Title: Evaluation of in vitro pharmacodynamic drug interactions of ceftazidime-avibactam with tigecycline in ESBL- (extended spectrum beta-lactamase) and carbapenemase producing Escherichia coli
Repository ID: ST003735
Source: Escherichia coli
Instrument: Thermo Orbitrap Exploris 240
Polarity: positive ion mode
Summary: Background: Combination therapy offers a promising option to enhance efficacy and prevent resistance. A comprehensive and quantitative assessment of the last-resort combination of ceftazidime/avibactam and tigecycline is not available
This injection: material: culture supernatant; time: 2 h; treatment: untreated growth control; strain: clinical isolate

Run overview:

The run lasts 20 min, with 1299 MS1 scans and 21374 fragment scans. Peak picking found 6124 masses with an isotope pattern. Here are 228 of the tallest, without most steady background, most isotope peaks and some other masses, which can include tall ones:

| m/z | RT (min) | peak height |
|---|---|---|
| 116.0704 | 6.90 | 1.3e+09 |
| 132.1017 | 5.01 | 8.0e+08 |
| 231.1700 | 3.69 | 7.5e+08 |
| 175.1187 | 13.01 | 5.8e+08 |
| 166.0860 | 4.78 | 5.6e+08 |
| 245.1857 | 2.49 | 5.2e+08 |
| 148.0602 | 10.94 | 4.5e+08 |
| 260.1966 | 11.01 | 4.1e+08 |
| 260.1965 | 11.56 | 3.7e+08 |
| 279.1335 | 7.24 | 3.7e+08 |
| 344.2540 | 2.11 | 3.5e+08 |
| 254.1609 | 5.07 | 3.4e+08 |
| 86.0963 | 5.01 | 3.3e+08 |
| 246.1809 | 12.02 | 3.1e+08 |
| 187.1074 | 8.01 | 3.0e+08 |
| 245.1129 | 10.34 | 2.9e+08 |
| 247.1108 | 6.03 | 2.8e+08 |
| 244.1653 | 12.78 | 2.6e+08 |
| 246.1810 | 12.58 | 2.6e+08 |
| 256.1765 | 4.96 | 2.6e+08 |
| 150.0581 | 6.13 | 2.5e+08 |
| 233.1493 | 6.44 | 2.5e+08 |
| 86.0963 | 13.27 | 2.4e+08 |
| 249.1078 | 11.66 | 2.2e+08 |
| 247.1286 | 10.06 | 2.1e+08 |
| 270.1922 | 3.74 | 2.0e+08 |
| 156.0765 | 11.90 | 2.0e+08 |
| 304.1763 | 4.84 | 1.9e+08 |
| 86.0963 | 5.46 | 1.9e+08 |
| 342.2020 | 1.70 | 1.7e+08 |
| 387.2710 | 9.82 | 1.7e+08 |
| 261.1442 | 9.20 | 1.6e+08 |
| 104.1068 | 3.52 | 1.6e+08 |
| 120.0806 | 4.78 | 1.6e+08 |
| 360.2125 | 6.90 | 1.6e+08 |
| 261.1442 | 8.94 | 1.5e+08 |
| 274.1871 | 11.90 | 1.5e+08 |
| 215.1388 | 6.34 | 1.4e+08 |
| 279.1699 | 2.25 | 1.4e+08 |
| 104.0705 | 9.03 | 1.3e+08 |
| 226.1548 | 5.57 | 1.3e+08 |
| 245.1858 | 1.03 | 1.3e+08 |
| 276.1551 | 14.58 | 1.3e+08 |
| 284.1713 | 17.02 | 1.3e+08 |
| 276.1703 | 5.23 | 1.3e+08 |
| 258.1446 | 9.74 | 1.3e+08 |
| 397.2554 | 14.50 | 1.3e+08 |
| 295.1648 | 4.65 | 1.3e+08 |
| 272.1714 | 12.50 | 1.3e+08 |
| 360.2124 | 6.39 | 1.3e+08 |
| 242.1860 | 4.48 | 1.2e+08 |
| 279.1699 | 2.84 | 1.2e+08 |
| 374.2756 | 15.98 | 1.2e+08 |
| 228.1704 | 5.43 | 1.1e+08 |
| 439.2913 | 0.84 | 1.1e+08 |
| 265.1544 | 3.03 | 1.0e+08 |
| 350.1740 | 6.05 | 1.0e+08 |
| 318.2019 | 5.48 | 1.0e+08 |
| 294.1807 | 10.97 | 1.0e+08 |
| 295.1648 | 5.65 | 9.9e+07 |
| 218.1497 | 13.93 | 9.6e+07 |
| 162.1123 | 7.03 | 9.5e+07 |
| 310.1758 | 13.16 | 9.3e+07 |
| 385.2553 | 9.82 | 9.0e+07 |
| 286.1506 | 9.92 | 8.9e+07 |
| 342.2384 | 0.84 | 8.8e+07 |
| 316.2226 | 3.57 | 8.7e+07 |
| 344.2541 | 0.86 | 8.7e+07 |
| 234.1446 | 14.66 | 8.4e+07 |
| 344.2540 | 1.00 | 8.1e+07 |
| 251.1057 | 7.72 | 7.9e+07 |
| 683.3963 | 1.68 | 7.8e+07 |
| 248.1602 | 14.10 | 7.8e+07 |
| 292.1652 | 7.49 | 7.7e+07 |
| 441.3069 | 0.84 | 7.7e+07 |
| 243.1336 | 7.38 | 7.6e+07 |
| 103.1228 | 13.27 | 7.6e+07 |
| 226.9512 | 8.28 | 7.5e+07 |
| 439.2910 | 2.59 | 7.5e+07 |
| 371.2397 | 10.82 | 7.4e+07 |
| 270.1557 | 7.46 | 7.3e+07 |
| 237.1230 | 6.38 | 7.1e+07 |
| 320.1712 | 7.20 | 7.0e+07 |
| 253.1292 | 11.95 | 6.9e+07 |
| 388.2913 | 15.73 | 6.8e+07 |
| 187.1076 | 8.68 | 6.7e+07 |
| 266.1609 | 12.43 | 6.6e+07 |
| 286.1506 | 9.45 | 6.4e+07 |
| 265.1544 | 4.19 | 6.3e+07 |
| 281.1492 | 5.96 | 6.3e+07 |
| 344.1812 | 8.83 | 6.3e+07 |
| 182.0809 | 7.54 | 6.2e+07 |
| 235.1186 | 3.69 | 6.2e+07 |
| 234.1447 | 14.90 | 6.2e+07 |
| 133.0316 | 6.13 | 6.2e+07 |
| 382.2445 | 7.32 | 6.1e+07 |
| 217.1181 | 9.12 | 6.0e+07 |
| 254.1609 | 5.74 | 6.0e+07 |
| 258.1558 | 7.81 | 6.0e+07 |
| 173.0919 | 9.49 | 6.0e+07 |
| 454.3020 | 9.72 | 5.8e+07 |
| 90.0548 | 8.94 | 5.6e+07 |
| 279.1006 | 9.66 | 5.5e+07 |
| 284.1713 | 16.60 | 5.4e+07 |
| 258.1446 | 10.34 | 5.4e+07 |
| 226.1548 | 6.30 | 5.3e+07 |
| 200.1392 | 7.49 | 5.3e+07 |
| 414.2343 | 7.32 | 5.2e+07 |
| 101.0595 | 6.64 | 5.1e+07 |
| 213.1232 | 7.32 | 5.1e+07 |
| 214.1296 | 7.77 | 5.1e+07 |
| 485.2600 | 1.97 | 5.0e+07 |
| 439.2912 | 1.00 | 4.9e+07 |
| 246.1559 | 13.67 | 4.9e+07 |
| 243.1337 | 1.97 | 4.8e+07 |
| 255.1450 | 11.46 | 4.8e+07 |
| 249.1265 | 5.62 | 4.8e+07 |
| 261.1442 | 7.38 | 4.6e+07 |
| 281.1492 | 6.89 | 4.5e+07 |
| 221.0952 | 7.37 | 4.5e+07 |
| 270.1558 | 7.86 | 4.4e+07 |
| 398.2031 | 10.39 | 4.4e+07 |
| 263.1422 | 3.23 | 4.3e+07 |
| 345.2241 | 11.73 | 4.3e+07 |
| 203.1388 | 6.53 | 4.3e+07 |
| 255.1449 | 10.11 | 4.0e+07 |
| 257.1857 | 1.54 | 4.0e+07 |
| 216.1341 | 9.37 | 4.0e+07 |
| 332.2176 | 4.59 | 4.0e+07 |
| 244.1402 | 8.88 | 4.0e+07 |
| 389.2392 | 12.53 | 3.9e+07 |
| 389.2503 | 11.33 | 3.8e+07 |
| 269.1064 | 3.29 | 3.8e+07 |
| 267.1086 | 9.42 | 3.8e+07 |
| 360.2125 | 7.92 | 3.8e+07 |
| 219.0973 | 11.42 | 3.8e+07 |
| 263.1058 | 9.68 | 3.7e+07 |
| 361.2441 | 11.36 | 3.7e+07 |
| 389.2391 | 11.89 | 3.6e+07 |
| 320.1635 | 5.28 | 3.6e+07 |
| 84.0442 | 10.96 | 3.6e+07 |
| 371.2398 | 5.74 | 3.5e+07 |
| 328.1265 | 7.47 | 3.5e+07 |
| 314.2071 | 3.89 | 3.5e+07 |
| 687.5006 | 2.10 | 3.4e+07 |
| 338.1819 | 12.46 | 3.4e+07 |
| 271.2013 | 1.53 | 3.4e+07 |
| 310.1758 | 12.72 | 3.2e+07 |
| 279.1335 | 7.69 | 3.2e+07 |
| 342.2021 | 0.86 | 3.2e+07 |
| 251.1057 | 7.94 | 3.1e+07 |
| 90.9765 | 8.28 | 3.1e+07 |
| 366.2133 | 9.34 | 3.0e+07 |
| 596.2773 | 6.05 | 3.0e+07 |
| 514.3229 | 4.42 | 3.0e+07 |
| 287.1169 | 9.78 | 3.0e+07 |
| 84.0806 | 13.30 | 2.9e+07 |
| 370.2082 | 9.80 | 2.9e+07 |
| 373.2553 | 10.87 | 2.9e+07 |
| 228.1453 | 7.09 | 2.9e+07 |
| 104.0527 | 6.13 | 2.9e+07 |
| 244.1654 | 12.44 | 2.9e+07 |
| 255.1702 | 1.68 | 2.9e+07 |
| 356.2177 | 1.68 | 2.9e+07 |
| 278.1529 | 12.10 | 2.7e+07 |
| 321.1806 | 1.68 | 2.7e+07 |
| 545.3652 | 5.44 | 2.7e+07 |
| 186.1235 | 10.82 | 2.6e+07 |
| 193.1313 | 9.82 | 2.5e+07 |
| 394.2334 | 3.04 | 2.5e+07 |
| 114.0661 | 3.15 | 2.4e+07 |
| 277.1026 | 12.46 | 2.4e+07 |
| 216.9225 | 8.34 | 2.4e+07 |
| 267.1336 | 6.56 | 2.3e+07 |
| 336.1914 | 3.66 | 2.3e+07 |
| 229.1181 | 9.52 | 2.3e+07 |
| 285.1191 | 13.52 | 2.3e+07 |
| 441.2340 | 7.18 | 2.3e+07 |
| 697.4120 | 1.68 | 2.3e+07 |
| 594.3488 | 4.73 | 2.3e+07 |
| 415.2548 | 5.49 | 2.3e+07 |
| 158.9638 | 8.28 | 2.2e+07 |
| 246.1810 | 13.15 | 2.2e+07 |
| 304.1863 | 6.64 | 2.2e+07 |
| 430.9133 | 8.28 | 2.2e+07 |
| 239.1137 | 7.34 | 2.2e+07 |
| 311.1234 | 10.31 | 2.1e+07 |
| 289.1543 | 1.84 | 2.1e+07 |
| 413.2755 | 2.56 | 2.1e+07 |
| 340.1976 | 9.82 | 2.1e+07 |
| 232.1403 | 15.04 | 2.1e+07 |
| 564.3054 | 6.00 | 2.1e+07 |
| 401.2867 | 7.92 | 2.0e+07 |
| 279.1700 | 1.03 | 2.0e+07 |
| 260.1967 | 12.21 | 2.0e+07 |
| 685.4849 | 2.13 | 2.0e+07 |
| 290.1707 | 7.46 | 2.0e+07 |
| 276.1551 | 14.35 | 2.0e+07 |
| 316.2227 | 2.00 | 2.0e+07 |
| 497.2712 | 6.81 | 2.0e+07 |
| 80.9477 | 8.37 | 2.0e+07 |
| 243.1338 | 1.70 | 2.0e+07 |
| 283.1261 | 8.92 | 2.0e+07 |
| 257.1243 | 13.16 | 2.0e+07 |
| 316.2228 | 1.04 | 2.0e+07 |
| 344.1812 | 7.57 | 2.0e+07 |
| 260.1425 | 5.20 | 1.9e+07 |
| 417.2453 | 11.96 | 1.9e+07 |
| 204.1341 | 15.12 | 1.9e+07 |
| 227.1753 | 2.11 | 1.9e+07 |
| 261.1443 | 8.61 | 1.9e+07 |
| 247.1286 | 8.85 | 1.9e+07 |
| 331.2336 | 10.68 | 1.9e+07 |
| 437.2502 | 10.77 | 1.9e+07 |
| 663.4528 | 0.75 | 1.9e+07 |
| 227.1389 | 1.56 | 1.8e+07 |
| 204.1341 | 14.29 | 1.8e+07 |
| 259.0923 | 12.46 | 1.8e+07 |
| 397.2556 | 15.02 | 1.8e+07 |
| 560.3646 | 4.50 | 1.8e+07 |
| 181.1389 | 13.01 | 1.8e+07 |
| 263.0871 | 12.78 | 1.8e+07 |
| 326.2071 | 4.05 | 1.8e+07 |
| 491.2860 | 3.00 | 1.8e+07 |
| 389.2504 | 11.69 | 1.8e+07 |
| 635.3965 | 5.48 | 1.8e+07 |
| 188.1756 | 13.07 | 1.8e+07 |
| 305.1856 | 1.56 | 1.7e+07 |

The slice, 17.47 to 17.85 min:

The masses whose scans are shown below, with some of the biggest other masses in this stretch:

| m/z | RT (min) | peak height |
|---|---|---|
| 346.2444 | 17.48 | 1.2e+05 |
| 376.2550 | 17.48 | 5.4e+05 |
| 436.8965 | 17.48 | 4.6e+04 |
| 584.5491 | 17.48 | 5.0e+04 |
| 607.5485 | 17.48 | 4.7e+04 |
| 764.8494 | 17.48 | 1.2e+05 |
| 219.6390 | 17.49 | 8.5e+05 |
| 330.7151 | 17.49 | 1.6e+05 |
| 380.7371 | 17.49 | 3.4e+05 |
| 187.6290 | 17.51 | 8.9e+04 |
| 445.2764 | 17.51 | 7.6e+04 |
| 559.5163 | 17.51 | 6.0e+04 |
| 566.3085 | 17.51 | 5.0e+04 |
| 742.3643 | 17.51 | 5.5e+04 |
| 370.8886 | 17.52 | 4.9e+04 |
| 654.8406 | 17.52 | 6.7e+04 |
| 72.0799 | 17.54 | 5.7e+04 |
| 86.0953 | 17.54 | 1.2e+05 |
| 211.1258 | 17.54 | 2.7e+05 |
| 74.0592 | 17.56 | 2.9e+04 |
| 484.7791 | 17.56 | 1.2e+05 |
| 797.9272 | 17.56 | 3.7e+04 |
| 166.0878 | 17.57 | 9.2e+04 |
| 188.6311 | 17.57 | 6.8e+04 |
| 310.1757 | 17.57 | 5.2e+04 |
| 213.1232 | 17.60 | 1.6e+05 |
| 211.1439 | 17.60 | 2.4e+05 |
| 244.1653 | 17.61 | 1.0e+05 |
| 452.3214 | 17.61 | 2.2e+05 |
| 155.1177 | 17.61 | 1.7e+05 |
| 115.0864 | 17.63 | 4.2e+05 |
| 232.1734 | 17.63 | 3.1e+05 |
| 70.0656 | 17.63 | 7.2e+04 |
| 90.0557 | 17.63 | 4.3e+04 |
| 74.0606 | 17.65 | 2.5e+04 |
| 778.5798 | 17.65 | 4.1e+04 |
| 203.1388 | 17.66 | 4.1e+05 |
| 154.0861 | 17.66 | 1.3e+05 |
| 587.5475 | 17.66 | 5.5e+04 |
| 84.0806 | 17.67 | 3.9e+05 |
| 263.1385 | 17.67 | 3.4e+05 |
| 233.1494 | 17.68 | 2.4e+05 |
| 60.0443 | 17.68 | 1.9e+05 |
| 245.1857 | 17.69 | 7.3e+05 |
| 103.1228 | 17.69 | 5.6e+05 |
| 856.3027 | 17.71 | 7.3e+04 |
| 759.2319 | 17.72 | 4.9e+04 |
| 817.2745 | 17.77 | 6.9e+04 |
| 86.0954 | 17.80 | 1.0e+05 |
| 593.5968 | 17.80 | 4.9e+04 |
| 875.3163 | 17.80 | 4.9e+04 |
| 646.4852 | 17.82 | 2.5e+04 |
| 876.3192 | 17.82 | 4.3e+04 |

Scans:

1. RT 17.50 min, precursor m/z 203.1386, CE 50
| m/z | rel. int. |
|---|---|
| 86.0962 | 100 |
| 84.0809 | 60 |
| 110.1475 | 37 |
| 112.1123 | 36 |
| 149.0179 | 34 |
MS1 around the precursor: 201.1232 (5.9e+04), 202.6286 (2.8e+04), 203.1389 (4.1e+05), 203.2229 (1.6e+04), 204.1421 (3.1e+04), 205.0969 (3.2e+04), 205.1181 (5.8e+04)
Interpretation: Ion formula probably C9H19N2O3+. Confidence 0.89.
Peaks:
  112.1123: C7H14N+ (C2H5NO3 lost)
  86.0962: C5H12N+ (C4H7NO3 lost)
  84.0809: C5H10N+ (C4H9NO3 lost)
Candidates for C9H18N2O3 [M+H]+, with the chance of each:
  Leu-ala, CC(C)CC(N)C(=O)NC(C)C(=O)O: 0.10
  none of these: 0.90

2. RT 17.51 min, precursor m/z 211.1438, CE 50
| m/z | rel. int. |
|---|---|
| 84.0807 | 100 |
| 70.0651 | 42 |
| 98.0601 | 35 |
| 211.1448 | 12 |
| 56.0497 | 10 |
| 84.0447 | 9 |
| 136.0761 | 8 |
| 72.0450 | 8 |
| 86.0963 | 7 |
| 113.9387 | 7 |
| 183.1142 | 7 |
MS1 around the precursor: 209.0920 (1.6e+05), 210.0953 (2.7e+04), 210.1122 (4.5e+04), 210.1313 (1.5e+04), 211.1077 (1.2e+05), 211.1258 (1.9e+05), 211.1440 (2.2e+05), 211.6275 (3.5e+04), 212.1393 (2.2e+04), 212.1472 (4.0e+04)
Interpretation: C11H19N2O2+; most likely C11H18N2O2 as [M+H]+. No structure assigned. Confidence 0.83. The spectrum may be mixed.
Peaks:
  211.1448: C11H19N2O2+ precursor
  136.0761: C8H10NO+ (C3H9NO lost)
  98.0601: C5H8NO+ (C6H11NO lost)
  86.0963: C5H12N+ (C6H7NO2 lost)
  84.0807: C5H10N+ (C6H9NO2 lost)
  84.0447: C4H6NO+ (C7H13NO lost)
  72.0450: C3H6NO+ (C8H13NO lost)
  70.0651: C4H8N+ (C7H11NO2 lost)
  56.0497: C3H6N+ (C8H13NO2 lost)
Candidates for C11H18N2O2 [M+H]+, with the chance of each:
  Cyclo(proline-leucine), CC(C)CC1NC(=O)C2CCCN2C1=O: 0.25
  CC(C)C1C(=O)N2CCCC2C(=O)N1C: 0.07
  none of these: 0.68

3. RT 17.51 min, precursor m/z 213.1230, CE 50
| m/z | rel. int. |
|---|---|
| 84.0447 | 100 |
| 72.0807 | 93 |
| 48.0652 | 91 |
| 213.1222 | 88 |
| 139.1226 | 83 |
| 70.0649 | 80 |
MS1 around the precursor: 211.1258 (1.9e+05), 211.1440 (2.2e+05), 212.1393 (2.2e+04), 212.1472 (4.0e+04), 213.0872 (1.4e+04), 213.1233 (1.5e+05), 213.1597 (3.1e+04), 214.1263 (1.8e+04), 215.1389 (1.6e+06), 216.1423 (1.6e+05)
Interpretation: Ion formula probably C10H17N2O3+. Confidence 0.74.
Peaks:
  213.1222: C10H17N2O3+ precursor
  139.1226: C8H15N2+ (C2H2O3 lost)
  84.0447: C4H6NO+ (C6H11NO2 lost)
  72.0807: C4H10N+ (C6H7NO3 lost)
  70.0649: C4H8N+ (C6H9NO3 lost)
Candidates for C10H16N2O3 [M+H]+, with the chance of each:
  Pro-Pro, O=C(O)C1CCCN1C(=O)C1CCCN1: 0.10
  none of these: 0.90

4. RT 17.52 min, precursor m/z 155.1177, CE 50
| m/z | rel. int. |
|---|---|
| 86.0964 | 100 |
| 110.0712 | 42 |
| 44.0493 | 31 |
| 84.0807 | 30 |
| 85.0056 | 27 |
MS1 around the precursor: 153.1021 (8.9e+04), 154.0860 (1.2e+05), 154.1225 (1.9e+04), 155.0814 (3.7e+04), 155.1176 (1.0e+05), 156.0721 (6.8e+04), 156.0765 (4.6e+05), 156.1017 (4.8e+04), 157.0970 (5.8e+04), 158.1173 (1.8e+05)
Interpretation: C8H15N2O+; most likely C8H14N2O as [M+H]+. No structure assigned. Confidence 0.79.
Peaks:
  86.0964: C5H12N+ (C3H3NO lost)
  84.0807: C5H10N+ (C3H5NO lost)
  44.0493: C2H6N+ (C6H9NO lost)

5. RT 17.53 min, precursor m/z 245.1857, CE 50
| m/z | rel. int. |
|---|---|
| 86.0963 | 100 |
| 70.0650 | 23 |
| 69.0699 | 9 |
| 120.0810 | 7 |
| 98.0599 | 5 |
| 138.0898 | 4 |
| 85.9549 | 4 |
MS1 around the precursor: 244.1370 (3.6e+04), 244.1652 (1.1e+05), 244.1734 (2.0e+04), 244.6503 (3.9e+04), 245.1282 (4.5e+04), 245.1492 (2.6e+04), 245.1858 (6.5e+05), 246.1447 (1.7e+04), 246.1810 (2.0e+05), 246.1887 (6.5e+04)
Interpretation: Tentatively H-Leu-Ile-OH, CCC(C)C(NC(=O)C(N)CC(C)C)C(=O)O or a related isomer (C12H24N2O3, [M+H]+). Confidence 0.57. Likely class: Carboxylic acids and derivatives.
Peaks:
  120.0810: C8H10N+
  98.0599: C5H8NO+ (C7H17NO2 lost)
  86.0963: C5H12N+ (C7H13NO3 lost)
  70.0650: C4H8N+ (C8H17NO3 lost)
  69.0699: C5H9+ (C7H16N2O3 lost)

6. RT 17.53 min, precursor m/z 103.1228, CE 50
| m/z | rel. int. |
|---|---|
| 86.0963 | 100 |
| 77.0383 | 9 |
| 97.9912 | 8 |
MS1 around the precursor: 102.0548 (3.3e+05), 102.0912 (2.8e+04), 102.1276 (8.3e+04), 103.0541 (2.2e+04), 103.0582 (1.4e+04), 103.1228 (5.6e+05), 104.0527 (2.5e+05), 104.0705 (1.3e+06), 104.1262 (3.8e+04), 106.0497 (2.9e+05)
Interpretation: C5H15N2+; most likely C5H14N2 as [M+H]+. No structure assigned. Confidence 0.85. Likely class: Organonitrogen compounds.
Peaks:
  86.0963: C5H12N+ (NH3 lost)
Candidates for C5H14N2 [M+H]+, with the chance of each:
  Cadaverine, NCCCCCN: 0.34
  Dimethylaminopropylamine, CN(C)CCCN: 0.06
  N'-methyl-N'-propan-2-ylmethanediamine, CC(C)N(C)CN: 0.05
  none of these: 0.55

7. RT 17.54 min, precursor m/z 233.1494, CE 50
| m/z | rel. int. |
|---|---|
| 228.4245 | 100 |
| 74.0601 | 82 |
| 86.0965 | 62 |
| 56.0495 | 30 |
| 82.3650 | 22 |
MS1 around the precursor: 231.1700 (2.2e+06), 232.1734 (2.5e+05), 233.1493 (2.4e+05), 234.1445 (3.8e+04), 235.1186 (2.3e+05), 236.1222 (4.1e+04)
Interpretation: C10H21N2O4+; most likely C10H20N2O4 as [M+H]+. No structure assigned. Confidence 0.99. Likely class: Carboxylic acids and derivatives.
Peaks:
  86.0965: C5H12N+ (C5H9NO4 lost)
  74.0601: C3H8NO+ (C7H13NO3 lost)
  56.0495: C3H6N+ (C7H15NO4 lost)
Candidates for C10H20N2O4 [M+H]+, with the chance of each:
  Threonylleucine, CC(C)CC(NC(=O)C(N)C(C)O)C(=O)O: 0.11
  Thr-Ile, CCC(C)C(NC(=O)C(N)C(C)O)C(=O)O: 0.05
  none of these: 0.84

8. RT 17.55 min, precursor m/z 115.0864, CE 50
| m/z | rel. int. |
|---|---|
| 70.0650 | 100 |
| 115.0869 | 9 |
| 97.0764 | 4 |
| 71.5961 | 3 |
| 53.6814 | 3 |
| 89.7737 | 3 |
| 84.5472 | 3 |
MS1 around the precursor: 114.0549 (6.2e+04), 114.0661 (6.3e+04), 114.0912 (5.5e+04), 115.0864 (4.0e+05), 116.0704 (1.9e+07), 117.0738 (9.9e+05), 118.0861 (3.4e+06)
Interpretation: Composition C5H11N2O+; not identified further. Confidence 1.00. Likely class: Carboxylic acids and derivatives.
Peaks:
  115.0869: C5H11N2O+ precursor
  70.0650: C4H8N+ (CH3NO lost)
Candidates, with the chance of each:
  3-aminopiperidin-2-one, NC1CCCNC1=O as [M+H]+: 0.14
  Ornithine, NCCCC(N)C(=O)O as [M+H-H2O]+: 0.14
  prolinamide, NC(=O)C1CCCN1 as [M+H]+: 0.07
  none of these: 0.65

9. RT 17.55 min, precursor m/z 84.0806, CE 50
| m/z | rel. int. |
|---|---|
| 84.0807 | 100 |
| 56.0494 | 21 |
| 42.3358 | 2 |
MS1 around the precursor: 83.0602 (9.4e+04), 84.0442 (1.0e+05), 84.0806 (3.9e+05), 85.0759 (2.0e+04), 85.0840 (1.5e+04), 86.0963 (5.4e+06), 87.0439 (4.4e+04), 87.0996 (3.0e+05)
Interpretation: Composition C5H10N+; not identified further. A better scan would help confirm this. Confidence 0.98.
Peaks:
  84.0807: C5H10N+ precursor
  56.0494: C3H6N+ (C2H4 lost)
Candidates, with the chance of each:
  Pentanenitrile, CCCCC#N as [M+H]+: 0.08
  Prolinol, OCC1CCCN1 as [M+H-H2O]+: 0.03
  none of these: 0.89

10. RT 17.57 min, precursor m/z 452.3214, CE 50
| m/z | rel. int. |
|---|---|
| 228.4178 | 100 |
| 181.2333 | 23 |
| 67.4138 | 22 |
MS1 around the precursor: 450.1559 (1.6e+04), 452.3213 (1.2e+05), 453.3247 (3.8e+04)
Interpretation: Ion formula probably C22H46NO8+. A better scan would help confirm this. Some main peaks are unassigned, so the spectrum may be mixed.

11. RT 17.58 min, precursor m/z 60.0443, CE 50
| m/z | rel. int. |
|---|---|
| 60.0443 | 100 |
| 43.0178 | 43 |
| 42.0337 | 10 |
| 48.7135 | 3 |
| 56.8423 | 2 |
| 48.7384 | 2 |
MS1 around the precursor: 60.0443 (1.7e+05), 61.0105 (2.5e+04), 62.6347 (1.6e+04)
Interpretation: Likely Acetamide, CC(N)=O (C2H5NO, [M+H]+). Confidence 0.81. Likely class: Carboximidic acids and derivatives.
Peaks:
  60.0443: C2H6NO+ precursor
  43.0178: C2H3O+ (NH3 lost)
  42.0337: C2H4N+ (H2O lost)
Candidates for C2H5NO [M+H]+, with the chance of each:
  Acetamide, CC(N)=O: 0.81
  none of these: 0.19

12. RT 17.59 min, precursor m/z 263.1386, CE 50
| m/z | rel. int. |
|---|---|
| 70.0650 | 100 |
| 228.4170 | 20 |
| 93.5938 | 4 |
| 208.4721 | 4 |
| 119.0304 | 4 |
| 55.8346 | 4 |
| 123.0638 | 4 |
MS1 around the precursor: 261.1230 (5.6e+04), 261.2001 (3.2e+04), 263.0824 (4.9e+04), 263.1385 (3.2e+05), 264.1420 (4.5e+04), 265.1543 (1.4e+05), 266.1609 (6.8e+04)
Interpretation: Ion formula probably C14H19N2O3+. Confidence 0.52.
Peaks:
  70.0650: C4H8N+ (C10H11NO3 lost)
Candidates for C14H18N2O3 [M+H]+, with the chance of each:
  Prolylyphenylalanine, O=C(O)C(Cc1ccccc1)NC(=O)C1CCCN1: 0.29
  none of these: 0.71

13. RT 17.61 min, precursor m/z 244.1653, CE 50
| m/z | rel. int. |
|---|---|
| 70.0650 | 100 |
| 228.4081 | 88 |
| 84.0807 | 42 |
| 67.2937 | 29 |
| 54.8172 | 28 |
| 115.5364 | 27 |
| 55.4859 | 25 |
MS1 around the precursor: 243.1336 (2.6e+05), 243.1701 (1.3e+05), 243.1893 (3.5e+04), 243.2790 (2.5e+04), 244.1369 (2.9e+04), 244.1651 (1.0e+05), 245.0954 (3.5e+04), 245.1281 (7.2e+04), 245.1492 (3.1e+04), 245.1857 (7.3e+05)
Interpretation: C11H22N3O3+; most likely C11H21N3O3 as [M+H]+. No structure assigned. Some main peaks are unassigned, so the spectrum may be mixed.

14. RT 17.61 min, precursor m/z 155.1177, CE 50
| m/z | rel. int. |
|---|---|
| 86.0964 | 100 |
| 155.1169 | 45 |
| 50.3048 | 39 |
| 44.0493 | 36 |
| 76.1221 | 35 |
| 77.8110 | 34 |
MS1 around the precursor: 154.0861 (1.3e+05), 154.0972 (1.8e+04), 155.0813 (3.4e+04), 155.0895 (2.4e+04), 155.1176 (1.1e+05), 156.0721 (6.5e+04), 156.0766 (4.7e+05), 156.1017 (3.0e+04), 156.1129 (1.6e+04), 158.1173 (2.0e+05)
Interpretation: C8H15N2O+; most likely C8H14N2O as [M+H]+. No structure assigned. Confidence 0.83.
Peaks:
  155.1169: C8H15N2O+ precursor
  86.0964: C5H12N+ (C3H3NO lost)
  44.0493: C2H6N+ (C6H9NO lost)

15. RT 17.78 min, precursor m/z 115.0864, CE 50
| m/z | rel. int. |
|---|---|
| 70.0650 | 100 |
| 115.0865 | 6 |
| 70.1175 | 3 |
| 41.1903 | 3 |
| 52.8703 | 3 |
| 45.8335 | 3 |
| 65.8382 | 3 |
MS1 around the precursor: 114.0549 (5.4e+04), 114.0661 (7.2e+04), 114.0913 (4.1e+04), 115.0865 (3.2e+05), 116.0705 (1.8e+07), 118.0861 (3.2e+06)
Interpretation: Composition C5H11N2O+; not identified further. Confidence 0.98. Likely class: Carboxylic acids and derivatives. A better scan would help confirm this.
Peaks:
  115.0865: C5H11N2O+ precursor
  70.0650: C4H8N+ (CH3NO lost)

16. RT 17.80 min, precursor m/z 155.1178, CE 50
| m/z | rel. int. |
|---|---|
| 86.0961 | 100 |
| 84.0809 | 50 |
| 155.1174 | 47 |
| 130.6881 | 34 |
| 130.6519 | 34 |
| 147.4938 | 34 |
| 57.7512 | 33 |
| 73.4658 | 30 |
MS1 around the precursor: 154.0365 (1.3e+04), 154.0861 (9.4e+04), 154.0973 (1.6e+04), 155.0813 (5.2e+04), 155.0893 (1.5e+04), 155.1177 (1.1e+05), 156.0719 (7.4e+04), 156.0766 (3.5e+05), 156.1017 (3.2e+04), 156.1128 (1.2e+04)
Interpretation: Composition C8H15N2O+; not identified further.

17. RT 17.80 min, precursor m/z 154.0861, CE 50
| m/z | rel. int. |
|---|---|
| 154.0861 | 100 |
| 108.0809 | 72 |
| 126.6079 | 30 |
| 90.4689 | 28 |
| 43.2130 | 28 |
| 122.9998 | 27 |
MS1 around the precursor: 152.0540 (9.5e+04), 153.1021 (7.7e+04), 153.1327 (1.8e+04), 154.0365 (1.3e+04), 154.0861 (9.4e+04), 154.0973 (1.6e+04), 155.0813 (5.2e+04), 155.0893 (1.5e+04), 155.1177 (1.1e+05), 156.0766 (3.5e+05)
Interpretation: Composition C8H12NO2+; not identified further. A better scan would help confirm this.

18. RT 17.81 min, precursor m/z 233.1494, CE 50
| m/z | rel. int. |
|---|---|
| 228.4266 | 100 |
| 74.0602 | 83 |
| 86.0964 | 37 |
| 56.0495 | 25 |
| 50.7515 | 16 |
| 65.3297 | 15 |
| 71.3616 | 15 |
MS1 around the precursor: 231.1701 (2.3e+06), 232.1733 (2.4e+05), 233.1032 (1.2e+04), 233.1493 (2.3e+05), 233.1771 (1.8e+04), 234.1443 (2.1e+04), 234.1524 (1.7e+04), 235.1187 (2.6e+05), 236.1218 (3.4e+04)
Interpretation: Composition C10H21N2O4+; not identified further. Some main peaks are unassigned, so the spectrum may be mixed.

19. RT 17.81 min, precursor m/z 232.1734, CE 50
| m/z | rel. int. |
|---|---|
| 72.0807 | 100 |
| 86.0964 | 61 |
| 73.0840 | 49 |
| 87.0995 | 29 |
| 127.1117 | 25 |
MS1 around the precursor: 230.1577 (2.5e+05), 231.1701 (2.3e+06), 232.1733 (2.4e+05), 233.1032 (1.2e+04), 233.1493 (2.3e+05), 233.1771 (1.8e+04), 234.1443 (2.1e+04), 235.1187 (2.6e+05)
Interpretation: Tentatively ValylIsoleucine, CCC(C)C(NC(=O)C(N)C(C)C)C(=O)O or a related isomer (C11H22N2O3, [M+H]+). Confidence 0.51. Likely class: Carboxylic acids and derivatives. The selected precursor is its M+1 isotope peak.

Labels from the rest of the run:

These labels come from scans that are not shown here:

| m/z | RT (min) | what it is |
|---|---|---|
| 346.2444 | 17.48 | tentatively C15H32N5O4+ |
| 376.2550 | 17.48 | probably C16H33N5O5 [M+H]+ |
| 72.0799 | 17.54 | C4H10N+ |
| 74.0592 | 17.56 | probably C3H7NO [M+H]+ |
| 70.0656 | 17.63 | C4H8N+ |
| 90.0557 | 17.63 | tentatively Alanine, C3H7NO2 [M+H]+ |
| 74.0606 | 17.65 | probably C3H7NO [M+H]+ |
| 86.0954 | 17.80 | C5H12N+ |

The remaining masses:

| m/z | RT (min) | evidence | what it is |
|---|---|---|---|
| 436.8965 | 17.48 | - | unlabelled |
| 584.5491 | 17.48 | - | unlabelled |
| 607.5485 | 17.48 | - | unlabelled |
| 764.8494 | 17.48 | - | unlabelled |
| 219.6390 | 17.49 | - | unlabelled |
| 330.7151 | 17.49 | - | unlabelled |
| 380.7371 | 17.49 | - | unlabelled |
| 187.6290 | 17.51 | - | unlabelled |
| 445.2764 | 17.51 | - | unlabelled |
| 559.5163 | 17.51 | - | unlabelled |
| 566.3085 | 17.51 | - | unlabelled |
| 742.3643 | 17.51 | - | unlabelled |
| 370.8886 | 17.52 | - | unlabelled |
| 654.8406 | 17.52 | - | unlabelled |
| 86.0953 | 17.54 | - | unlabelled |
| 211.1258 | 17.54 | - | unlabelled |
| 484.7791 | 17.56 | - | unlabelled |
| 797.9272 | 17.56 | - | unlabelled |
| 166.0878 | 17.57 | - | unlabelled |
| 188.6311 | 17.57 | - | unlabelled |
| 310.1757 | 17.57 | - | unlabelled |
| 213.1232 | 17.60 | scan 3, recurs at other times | tentatively C10H17N2O3+ (perhaps background, or a peak's tail) |
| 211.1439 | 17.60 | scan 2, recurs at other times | probably C11H18N2O2 [M+H]+ (the spectrum may be mixed) (perhaps background, or a peak's tail) |
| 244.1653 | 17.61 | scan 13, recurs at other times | probably C11H21N3O3 [M+H]+ (the spectrum may be mixed) (perhaps background, or a peak's tail) |
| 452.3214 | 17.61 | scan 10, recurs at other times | tentatively C22H46NO8+ (the spectrum may be mixed) (perhaps background, or a peak's tail) |
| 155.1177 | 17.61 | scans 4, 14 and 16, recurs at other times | probably C8H14N2O [M+H]+ (perhaps background, or a peak's tail) |
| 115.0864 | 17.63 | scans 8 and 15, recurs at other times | C5H11N2O+ (perhaps background, or a peak's tail) |
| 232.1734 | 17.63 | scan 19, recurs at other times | perhaps an isotope peak of C11H23N2O3+ (perhaps background, or a peak's tail) |
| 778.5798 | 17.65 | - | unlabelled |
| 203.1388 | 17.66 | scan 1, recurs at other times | tentatively C9H19N2O3+ (perhaps background, or a peak's tail) |
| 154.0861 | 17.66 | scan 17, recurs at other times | probably C8H12NO2+ (perhaps background, or a peak's tail) |
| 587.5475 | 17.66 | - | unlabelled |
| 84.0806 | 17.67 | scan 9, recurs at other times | probably C5H10N+ (perhaps background, or a peak's tail) |
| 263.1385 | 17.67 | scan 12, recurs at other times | tentatively C14H19N2O3+ (perhaps background, or a peak's tail) |
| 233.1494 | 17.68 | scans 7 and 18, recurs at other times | probably C10H20N2O4 [M+H]+ (perhaps background, or a peak's tail) |
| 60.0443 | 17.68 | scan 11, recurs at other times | likely Acetamide, C2H5NO [M+H]+ (perhaps background, or a peak's tail) |
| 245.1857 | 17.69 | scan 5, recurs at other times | tentatively H-Leu-Ile-OH or an isomer, C12H24N2O3 [M+H]+ (perhaps background, or a peak's tail) |
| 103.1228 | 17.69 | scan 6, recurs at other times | probably C5H14N2 [M+H]+ (perhaps background, or a peak's tail) |
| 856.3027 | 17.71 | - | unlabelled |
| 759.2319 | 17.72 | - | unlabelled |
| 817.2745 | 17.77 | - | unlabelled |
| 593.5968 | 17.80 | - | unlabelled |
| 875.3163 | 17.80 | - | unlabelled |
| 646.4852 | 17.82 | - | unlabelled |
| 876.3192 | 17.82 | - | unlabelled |